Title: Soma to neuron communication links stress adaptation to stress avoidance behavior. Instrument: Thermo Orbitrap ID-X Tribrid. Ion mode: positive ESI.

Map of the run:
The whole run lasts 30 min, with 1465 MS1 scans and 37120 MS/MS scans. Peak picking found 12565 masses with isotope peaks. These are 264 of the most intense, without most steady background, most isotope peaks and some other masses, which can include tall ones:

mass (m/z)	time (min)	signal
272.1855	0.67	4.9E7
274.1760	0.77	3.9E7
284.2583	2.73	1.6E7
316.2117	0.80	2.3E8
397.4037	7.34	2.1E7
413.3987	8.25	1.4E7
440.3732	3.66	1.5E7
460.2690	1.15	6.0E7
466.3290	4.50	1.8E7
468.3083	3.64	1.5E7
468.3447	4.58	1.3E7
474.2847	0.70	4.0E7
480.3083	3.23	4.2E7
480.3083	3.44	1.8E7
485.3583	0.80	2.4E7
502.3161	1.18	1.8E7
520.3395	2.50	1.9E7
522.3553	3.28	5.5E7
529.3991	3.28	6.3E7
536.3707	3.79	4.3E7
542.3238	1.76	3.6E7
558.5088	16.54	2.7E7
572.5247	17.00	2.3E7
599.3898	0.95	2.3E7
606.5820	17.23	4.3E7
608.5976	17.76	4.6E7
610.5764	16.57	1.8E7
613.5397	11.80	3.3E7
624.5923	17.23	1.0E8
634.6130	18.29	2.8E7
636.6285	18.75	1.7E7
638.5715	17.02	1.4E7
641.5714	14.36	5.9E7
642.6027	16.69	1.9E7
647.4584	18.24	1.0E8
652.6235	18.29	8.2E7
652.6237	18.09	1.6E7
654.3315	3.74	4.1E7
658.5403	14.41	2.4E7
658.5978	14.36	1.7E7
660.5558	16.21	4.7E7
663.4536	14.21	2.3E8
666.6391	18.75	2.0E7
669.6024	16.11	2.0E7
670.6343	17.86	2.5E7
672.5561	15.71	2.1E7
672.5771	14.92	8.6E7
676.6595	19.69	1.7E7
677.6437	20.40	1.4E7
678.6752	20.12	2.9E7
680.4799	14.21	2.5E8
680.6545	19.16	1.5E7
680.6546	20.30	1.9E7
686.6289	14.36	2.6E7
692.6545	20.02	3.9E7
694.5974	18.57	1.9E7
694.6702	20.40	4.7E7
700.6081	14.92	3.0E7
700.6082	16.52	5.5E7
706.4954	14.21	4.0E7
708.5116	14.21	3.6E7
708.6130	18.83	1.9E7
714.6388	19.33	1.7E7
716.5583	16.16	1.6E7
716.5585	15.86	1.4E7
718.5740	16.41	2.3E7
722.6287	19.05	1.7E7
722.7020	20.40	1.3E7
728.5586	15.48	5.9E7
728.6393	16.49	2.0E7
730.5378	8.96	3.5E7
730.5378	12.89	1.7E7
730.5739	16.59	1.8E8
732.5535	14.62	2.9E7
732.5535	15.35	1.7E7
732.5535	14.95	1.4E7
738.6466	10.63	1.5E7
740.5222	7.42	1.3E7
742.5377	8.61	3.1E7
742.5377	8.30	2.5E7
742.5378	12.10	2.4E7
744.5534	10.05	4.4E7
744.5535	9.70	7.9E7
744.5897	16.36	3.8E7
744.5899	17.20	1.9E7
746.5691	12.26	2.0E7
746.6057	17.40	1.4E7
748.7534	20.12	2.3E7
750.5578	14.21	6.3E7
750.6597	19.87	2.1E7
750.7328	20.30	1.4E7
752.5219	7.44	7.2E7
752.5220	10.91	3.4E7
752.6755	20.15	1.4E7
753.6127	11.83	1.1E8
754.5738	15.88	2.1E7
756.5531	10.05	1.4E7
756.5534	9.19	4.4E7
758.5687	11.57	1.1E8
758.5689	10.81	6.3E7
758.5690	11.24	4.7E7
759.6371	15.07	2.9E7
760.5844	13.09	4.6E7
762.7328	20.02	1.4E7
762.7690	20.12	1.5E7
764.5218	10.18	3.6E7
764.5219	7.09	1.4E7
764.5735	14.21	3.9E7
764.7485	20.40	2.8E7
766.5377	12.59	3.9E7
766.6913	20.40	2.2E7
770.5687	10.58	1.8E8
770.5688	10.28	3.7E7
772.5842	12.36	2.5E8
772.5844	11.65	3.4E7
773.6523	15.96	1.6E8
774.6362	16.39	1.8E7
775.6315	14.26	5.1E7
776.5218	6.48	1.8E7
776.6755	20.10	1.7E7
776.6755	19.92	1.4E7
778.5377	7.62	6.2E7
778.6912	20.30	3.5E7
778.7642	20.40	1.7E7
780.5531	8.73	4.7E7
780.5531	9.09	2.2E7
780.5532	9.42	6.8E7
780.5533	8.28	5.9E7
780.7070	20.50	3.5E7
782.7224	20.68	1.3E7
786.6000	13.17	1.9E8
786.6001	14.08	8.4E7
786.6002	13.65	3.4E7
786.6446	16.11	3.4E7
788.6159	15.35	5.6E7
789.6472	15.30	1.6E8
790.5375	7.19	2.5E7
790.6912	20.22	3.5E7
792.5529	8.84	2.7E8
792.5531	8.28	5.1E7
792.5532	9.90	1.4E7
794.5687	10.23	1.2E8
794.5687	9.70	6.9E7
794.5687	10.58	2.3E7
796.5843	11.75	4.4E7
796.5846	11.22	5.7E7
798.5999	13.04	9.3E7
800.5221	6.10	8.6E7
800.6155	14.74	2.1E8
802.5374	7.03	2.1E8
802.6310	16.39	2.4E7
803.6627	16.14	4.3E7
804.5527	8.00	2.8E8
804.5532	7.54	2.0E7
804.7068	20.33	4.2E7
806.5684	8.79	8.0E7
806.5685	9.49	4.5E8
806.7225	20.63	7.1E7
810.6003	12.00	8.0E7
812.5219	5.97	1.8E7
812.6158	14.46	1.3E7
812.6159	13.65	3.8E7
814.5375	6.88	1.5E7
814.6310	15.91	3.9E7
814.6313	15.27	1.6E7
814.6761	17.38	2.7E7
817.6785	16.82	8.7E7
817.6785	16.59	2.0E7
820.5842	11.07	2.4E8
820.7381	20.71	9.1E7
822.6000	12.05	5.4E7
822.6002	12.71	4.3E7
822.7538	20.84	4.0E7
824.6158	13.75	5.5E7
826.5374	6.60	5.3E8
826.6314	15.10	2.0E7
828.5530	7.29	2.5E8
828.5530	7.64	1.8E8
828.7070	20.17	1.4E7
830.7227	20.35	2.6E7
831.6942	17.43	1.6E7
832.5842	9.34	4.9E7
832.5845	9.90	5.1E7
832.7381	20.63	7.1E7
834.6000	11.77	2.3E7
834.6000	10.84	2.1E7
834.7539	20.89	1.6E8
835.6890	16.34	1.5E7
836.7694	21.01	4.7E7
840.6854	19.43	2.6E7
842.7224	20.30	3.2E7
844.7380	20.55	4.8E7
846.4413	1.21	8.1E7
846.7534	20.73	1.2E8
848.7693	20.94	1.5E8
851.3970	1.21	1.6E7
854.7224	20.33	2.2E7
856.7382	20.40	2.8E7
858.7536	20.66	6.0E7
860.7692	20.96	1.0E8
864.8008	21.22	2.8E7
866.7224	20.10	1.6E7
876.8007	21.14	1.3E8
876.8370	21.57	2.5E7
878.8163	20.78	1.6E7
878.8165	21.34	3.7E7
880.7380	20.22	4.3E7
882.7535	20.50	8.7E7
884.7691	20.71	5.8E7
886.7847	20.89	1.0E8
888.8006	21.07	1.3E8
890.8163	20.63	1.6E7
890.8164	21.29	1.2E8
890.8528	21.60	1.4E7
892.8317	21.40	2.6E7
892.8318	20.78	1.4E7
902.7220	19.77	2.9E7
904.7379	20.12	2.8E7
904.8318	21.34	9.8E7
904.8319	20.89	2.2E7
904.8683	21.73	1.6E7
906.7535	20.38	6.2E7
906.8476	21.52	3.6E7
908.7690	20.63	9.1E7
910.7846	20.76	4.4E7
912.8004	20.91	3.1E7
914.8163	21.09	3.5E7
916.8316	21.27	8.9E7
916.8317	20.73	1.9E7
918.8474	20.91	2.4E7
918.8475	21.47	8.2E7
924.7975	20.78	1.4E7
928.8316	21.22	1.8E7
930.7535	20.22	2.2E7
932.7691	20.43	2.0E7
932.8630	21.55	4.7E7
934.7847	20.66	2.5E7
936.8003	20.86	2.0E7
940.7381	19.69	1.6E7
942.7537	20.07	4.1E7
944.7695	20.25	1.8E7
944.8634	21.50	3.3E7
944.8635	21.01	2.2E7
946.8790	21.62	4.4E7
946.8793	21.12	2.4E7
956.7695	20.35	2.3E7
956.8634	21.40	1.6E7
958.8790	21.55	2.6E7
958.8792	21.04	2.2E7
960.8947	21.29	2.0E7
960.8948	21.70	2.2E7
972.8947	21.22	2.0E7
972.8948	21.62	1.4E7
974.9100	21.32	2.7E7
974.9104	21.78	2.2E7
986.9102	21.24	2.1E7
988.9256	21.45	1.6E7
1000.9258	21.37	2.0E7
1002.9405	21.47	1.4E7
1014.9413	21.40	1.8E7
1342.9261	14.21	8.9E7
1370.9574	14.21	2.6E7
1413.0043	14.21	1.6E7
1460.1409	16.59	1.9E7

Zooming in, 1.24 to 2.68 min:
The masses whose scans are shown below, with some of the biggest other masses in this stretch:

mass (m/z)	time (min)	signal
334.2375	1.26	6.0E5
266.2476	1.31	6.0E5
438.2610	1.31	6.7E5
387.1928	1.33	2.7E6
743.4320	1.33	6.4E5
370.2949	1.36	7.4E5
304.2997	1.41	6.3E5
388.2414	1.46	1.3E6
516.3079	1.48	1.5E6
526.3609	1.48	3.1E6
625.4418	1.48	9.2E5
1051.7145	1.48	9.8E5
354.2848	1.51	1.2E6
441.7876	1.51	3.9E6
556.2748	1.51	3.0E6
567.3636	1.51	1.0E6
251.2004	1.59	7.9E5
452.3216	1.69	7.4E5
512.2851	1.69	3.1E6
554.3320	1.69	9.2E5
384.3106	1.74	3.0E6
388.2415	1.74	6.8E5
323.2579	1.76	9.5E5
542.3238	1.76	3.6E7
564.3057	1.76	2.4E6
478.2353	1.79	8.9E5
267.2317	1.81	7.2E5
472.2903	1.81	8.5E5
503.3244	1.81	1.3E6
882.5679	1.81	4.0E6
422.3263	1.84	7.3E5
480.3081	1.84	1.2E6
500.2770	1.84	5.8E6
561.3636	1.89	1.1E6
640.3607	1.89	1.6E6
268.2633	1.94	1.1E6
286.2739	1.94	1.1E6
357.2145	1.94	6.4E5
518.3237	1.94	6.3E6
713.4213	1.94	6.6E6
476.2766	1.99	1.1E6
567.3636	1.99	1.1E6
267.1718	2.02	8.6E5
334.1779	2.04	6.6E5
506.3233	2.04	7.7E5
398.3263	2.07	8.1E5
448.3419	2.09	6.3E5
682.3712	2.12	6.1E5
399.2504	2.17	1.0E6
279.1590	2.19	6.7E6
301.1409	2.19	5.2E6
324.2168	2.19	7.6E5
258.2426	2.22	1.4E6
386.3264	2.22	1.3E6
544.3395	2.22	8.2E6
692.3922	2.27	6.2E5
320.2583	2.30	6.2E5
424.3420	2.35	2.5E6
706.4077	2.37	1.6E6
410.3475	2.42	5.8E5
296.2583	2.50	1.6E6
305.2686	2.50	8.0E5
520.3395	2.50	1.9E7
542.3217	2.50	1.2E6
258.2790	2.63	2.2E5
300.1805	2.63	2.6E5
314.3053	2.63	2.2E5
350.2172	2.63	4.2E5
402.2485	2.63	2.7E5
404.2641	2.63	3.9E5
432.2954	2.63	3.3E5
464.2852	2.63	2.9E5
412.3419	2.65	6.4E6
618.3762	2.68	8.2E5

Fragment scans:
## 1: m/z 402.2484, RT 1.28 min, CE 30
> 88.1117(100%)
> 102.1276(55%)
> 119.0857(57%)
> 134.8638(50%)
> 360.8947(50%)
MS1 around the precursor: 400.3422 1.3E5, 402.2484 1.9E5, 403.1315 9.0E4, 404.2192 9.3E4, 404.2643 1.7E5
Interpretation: Peaks explained: 119.0857 C9H11+, 102.1276 C6H16N+, 88.1117 C5H14N+. Ion formula probably C20H36NO7+.

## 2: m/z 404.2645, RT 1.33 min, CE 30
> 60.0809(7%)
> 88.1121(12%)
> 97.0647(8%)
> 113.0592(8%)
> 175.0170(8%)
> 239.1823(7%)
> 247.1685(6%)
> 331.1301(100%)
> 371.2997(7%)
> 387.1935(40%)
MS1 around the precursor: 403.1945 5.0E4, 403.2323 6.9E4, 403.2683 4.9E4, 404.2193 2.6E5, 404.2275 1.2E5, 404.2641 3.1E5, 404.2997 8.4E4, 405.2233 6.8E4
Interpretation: Ion formula probably C20H38NO7+. A better scan would help confirm this. Much of the strong signal is not assigned to this ion. The spectrum may be mixed.

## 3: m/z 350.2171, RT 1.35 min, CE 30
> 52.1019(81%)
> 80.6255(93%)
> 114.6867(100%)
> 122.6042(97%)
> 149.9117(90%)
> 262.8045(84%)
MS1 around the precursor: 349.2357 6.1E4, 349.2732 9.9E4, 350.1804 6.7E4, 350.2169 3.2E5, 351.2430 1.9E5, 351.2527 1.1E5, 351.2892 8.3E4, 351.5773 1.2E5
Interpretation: Ion formula probably C16H32NO7+. A better scan would help confirm this. Much of the strong signal is not assigned to this ion.

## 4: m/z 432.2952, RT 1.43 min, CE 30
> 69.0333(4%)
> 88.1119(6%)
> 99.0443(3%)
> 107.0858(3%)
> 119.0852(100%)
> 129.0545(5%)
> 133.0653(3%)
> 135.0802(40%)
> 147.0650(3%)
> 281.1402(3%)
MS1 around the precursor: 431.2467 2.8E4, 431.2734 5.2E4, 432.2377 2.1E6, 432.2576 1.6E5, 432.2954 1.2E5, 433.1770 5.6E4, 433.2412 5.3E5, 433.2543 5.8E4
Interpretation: Ion formula probably C22H42NO7+. Another ion of the same compound would help confirm this. The spectrum may be mixed.

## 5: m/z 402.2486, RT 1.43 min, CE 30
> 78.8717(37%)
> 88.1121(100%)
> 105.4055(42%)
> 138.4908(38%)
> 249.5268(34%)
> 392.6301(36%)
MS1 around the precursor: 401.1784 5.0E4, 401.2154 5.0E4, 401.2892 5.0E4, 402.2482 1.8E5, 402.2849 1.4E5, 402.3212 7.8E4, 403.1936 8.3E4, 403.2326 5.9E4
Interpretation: Ion formula probably C20H36NO7+. Another ion of the same compound would help confirm this. Much of the strong signal is not assigned to this ion. The spectrum may be mixed.

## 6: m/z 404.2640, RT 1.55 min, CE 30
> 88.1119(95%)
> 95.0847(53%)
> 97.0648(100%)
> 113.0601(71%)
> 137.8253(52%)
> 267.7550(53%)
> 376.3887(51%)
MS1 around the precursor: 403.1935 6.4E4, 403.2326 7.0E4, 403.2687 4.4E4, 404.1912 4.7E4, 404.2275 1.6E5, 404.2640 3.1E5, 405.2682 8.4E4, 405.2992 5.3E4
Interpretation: Fragment formulas: 113.0601 C6H9O2+, 97.0648 C6H9O+, 95.0847 C7H11+, 88.1119 C5H14N+. Ion formula probably C20H38NO7+.
Chance of each structure for C20H34O7 [M+NH4]+: 0.11 oleandolide, CC1CC2(CO2)C(=O)C(C)C(O)C(C)C(C)OC(=O)C(C)C(O)C(C)C1O; 0.89 none of these

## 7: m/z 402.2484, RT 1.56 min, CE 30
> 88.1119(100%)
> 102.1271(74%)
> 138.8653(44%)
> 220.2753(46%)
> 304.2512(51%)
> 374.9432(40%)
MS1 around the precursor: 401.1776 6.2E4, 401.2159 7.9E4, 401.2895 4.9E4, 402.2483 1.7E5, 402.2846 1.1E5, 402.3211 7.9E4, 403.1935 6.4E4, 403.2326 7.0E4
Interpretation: Ion formula probably C20H36NO7+. Another ion of the same compound would help confirm this. The spectrum may be mixed.

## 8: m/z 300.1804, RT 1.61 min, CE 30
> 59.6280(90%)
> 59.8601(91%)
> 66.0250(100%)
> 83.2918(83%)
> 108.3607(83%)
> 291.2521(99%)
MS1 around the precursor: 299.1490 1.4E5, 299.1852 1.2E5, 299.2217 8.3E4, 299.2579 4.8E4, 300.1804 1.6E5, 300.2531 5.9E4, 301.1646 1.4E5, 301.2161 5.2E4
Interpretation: Ion formula probably C15H26NO5+. A better scan would help confirm this. Much of the strong signal is not assigned to this ion. The spectrum may be mixed.

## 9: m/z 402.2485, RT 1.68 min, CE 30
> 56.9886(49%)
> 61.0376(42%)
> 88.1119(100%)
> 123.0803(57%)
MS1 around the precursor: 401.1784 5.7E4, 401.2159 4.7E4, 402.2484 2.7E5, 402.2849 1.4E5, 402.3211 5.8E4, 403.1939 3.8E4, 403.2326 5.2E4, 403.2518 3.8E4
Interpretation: Ion formula probably C20H36NO7+. A better scan would help confirm this. The spectrum may be mixed.

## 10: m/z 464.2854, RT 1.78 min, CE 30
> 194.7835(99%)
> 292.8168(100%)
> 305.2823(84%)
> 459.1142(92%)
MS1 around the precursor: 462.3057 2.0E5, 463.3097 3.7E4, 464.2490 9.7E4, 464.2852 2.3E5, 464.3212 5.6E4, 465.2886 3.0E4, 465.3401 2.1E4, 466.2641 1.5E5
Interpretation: Ion formula probably C22H42NO9+. Another ion of the same compound would help confirm this. Much of the strong signal is not assigned to this ion.

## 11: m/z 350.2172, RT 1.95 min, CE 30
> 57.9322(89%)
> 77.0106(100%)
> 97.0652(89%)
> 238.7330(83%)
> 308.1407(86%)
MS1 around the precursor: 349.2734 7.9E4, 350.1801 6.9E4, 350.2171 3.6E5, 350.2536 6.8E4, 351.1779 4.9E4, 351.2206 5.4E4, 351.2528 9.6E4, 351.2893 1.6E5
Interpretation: Ion formula probably C16H32NO7+. Much of the strong signal is not assigned to this ion.

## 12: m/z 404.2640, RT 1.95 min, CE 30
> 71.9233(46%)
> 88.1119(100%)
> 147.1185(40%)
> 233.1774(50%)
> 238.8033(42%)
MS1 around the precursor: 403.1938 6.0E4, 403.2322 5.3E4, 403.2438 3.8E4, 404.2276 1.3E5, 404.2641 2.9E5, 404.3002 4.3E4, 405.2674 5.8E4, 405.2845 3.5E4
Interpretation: Ion formula probably C20H38NO7+. A better scan would help confirm this. Much of the strong signal is not assigned to this ion.

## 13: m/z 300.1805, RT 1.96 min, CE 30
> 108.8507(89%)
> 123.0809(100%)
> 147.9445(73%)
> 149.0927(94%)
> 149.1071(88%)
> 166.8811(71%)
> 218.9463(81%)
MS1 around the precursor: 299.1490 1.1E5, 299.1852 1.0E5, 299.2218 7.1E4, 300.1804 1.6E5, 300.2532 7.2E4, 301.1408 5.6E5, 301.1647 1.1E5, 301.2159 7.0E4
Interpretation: Ion formula probably C15H26NO5+. Much of the strong signal is not assigned to this ion. The spectrum may be mixed.

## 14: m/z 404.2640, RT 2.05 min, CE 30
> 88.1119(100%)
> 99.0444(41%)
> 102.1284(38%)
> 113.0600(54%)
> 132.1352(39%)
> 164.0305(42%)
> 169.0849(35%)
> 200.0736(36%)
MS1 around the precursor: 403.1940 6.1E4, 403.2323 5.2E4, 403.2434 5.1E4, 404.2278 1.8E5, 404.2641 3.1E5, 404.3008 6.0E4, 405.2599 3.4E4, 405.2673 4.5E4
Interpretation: Ion formula probably C20H38NO7+. A better scan would help confirm this. The spectrum may be mixed.

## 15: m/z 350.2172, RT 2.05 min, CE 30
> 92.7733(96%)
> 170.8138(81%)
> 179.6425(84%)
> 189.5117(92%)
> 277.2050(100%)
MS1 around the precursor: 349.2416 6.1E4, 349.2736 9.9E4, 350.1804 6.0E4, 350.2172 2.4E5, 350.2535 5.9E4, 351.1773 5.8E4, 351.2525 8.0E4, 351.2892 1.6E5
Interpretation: The ion is C16H32NO7+. A better scan would help confirm this. Much of the strong signal is not assigned to this ion.

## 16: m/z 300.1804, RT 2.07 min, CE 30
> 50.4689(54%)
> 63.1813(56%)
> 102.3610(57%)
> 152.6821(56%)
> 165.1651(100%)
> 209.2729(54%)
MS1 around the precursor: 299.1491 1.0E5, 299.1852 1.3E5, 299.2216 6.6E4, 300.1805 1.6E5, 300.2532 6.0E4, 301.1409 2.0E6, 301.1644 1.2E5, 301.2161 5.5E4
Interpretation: Ion formula probably C15H26NO5+. A better scan would help confirm this. Much of the strong signal is not assigned to this ion. The spectrum may be mixed.

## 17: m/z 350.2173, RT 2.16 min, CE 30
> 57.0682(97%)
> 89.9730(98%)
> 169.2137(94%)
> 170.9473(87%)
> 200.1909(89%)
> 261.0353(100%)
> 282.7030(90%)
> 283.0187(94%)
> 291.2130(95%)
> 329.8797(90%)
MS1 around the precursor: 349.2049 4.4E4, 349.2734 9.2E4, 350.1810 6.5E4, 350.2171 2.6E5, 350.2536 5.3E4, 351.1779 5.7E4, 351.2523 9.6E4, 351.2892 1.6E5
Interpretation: The ion is C16H32NO7+. A better scan would help confirm this. Much of the strong signal is not assigned to this ion.

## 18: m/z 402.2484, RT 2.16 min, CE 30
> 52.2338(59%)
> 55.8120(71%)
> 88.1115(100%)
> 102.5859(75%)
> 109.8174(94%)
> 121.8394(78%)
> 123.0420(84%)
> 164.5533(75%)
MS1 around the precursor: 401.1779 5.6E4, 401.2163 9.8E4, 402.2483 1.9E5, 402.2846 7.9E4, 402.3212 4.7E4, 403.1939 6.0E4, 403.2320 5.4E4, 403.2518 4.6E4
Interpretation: Ion formula probably C20H36NO7+. Another ion of the same compound would help confirm this. Much of the strong signal is not assigned to this ion. The spectrum may be mixed.

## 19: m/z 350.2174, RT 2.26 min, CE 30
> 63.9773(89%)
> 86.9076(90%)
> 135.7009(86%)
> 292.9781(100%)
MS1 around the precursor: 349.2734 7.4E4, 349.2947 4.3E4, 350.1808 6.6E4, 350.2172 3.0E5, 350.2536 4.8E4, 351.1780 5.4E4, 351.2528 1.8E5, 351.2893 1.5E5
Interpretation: The ion is C16H32NO7+. A better scan would help confirm this. Much of the strong signal is not assigned to this ion.

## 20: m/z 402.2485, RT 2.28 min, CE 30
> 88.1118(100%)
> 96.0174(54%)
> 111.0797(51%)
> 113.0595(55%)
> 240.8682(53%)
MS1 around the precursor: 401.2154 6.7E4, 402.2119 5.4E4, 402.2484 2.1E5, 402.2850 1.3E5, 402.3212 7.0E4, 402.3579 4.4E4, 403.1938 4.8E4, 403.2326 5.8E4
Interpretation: Ion formula probably C20H36NO7+. Another ion of the same compound would help confirm this. The spectrum may be mixed.

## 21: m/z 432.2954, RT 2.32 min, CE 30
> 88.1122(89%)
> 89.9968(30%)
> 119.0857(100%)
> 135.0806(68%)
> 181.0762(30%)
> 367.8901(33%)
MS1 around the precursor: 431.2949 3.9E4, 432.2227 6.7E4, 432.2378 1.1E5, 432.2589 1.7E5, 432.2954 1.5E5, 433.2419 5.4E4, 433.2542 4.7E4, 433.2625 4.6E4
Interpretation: Ion formula probably C22H42NO7+. A better scan would help confirm this. The spectrum may be mixed.

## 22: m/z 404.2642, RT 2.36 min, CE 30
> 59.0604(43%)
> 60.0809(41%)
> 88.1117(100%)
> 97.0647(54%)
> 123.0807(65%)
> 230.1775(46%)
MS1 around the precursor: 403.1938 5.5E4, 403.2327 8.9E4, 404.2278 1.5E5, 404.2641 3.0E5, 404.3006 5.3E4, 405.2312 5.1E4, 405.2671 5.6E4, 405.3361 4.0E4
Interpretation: Ion formula probably C20H38NO7+. A better scan would help confirm this.

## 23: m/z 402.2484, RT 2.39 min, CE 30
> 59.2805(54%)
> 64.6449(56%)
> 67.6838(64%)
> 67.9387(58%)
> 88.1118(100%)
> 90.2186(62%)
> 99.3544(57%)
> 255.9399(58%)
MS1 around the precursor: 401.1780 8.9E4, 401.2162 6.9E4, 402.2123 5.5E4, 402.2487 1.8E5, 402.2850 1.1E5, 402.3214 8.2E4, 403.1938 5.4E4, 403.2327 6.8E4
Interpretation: Ion formula probably C20H36NO7+. A better scan would help confirm this. Much of the strong signal is not assigned to this ion. The spectrum may be mixed.

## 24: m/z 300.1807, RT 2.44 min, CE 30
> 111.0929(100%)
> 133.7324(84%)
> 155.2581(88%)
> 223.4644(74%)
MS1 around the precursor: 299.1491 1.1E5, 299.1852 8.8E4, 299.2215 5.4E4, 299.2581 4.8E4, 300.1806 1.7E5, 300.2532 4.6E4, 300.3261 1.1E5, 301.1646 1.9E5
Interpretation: Ion formula probably C15H26NO5+. A better scan would help confirm this. The spectrum may be mixed.

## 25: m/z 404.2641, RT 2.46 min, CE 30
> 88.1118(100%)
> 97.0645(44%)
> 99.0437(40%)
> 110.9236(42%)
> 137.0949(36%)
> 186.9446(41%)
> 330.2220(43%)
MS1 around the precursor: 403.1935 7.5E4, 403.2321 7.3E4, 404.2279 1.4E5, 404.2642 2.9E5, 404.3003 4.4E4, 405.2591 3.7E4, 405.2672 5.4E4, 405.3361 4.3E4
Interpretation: Ion formula probably C20H38NO7+. A better scan would help confirm this.

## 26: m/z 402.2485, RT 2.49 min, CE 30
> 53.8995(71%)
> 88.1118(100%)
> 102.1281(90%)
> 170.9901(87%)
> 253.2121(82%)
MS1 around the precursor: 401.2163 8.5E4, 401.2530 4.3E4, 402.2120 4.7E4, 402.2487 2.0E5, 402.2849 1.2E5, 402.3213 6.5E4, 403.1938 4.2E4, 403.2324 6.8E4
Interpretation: Ion formula probably C20H36NO7+. A better scan would help confirm this. Much of the strong signal is not assigned to this ion. The spectrum may be mixed.

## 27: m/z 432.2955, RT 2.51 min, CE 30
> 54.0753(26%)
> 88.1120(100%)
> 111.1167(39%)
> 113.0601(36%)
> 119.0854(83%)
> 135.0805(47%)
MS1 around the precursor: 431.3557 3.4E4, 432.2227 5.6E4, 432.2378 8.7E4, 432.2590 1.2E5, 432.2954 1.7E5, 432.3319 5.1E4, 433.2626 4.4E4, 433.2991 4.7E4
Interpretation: Ion formula probably C22H42NO7+. A better scan would help confirm this. The spectrum may be mixed.

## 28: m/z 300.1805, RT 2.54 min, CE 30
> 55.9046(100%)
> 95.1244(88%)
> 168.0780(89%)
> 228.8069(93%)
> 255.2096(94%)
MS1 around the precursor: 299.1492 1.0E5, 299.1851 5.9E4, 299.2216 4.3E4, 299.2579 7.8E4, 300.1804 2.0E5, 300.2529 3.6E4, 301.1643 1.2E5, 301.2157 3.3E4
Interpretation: Ion formula probably C15H26NO5+. Much of the strong signal is not assigned to this ion.

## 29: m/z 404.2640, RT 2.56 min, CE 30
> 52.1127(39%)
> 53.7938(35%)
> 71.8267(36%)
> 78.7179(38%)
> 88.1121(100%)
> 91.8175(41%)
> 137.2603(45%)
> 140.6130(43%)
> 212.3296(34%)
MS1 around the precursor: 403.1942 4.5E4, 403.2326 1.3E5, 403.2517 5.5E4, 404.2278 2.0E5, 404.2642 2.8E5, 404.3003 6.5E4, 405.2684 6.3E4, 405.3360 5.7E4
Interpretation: Ion formula probably C20H38NO7+. A better scan would help confirm this. Much of the strong signal is not assigned to this ion. The spectrum may be mixed.

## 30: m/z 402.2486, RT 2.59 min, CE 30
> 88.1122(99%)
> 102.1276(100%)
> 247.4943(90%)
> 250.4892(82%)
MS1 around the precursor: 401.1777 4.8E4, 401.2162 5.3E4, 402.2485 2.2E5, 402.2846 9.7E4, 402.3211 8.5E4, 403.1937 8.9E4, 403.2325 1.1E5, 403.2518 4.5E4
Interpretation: Ion formula probably C20H36NO7+. A better scan would help confirm this. The spectrum may be mixed.

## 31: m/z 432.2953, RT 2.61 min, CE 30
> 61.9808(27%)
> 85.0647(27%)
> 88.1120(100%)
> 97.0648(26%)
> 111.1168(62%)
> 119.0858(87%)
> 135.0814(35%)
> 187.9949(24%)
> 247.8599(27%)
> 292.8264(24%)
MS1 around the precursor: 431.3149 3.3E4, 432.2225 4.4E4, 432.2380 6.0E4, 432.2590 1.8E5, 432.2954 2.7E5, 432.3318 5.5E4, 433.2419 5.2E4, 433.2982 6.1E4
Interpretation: By mass alone: 111.1168 C8H15+, 97.0648 C6H9O+, 88.1120 C5H14N+, 85.0647 C5H9O+. No formula scored well. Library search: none. The spectrum may be mixed.

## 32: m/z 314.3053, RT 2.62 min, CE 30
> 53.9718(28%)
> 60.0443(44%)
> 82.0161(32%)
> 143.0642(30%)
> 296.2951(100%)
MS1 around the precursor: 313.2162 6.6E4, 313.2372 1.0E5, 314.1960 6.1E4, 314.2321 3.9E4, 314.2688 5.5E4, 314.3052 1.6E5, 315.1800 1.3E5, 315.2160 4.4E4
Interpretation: Fragments: 296.2951 C19H38NO+, 60.0443 C2H6NO+. The ion is C19H40NO2+.

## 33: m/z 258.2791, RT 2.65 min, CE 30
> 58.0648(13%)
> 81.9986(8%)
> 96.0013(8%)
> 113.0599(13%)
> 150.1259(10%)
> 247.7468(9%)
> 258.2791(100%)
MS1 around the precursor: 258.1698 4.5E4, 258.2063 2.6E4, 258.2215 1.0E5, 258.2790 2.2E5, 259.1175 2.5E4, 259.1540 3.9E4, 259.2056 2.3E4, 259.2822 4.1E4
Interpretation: Ion formula probably C16H36NO+.

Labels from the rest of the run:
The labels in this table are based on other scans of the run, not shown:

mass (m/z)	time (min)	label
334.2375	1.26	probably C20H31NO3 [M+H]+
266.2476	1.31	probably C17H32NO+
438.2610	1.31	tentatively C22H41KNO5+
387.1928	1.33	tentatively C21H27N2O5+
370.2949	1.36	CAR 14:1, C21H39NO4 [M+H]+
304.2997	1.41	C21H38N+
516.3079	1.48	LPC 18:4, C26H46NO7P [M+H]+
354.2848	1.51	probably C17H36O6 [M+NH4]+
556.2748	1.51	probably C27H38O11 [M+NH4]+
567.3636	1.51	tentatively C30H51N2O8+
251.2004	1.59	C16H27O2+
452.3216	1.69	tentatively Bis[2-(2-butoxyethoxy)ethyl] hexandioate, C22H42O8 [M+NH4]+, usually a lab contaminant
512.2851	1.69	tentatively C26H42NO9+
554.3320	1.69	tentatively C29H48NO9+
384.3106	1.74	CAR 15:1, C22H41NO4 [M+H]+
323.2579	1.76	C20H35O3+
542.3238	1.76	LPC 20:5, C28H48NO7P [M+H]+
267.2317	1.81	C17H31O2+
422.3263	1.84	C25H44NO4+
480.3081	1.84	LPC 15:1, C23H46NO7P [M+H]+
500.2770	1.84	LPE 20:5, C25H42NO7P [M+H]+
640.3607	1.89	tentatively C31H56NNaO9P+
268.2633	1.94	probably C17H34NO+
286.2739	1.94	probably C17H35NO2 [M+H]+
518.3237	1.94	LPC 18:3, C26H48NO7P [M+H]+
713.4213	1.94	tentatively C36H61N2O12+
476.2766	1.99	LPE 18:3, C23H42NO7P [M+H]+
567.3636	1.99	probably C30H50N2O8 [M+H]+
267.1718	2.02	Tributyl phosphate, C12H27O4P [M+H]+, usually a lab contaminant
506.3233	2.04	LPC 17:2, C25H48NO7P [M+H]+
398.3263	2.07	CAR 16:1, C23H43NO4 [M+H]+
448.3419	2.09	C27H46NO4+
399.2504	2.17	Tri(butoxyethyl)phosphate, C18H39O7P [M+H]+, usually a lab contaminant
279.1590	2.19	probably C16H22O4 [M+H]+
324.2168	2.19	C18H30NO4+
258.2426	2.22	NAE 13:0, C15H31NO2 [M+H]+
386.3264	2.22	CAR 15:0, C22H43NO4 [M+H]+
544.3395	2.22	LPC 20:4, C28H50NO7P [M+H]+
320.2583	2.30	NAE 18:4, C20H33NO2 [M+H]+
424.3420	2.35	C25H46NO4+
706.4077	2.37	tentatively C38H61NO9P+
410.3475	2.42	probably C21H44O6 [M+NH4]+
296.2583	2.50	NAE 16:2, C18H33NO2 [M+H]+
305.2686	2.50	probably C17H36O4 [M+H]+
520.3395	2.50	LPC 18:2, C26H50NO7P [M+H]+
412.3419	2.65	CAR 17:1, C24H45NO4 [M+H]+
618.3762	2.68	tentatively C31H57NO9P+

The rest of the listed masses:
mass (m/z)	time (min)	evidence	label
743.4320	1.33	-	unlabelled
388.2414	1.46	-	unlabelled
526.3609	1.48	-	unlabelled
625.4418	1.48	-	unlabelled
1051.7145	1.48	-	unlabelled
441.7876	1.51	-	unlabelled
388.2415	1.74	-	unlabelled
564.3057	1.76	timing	probably [M+Na]+ of the molecule that gives 542.3238 (LPC 20:5)
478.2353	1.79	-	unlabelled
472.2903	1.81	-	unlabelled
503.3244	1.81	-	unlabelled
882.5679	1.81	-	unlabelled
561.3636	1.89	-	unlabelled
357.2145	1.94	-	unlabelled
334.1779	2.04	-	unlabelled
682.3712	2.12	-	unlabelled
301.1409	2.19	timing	probably [M+Na]+ of the molecule that gives 279.1590 (C16H22O4)
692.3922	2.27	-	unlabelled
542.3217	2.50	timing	probably [M+Na]+ of the molecule that gives 520.3395 (LPC 18:2)
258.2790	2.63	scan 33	tentatively C16H36NO+
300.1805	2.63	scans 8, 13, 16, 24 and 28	tentatively C15H26NO5+ (the spectrum may be mixed)
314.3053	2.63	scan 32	C19H40NO2+
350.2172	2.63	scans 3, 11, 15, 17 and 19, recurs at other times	tentatively C16H32NO7+ (the spectrum may be mixed) (perhaps background, or a peak's tail)
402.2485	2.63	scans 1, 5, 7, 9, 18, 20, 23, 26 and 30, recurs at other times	tentatively C20H36NO7+ (perhaps background, or a peak's tail)
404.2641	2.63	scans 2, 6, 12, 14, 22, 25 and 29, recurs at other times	tentatively C20H38NO7+ (the spectrum may be mixed) (perhaps background, or a peak's tail)
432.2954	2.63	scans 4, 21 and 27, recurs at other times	tentatively C22H42NO7+ (the spectrum may be mixed) (perhaps background, or a peak's tail)
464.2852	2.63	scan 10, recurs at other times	tentatively C22H42NO9+ (the spectrum may be mixed) (perhaps background, or a peak's tail)

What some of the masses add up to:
- At 1.76 min, 2 masses probably come from one molecule, LPC 20:5 (C28H48NO7P): 542.3238 [M+H]+ and 564.3057 [M+Na]+.
- At 2.19 min, 2 masses probably come from one molecule, C16H22O4: 279.1590 [M+H]+ and 301.1409 [M+Na]+.
- At 2.50 min, 2 masses probably come from one molecule, LPC 18:2 (C26H50NO7P): 520.3395 [M+H]+ and 542.3217 [M+Na]+.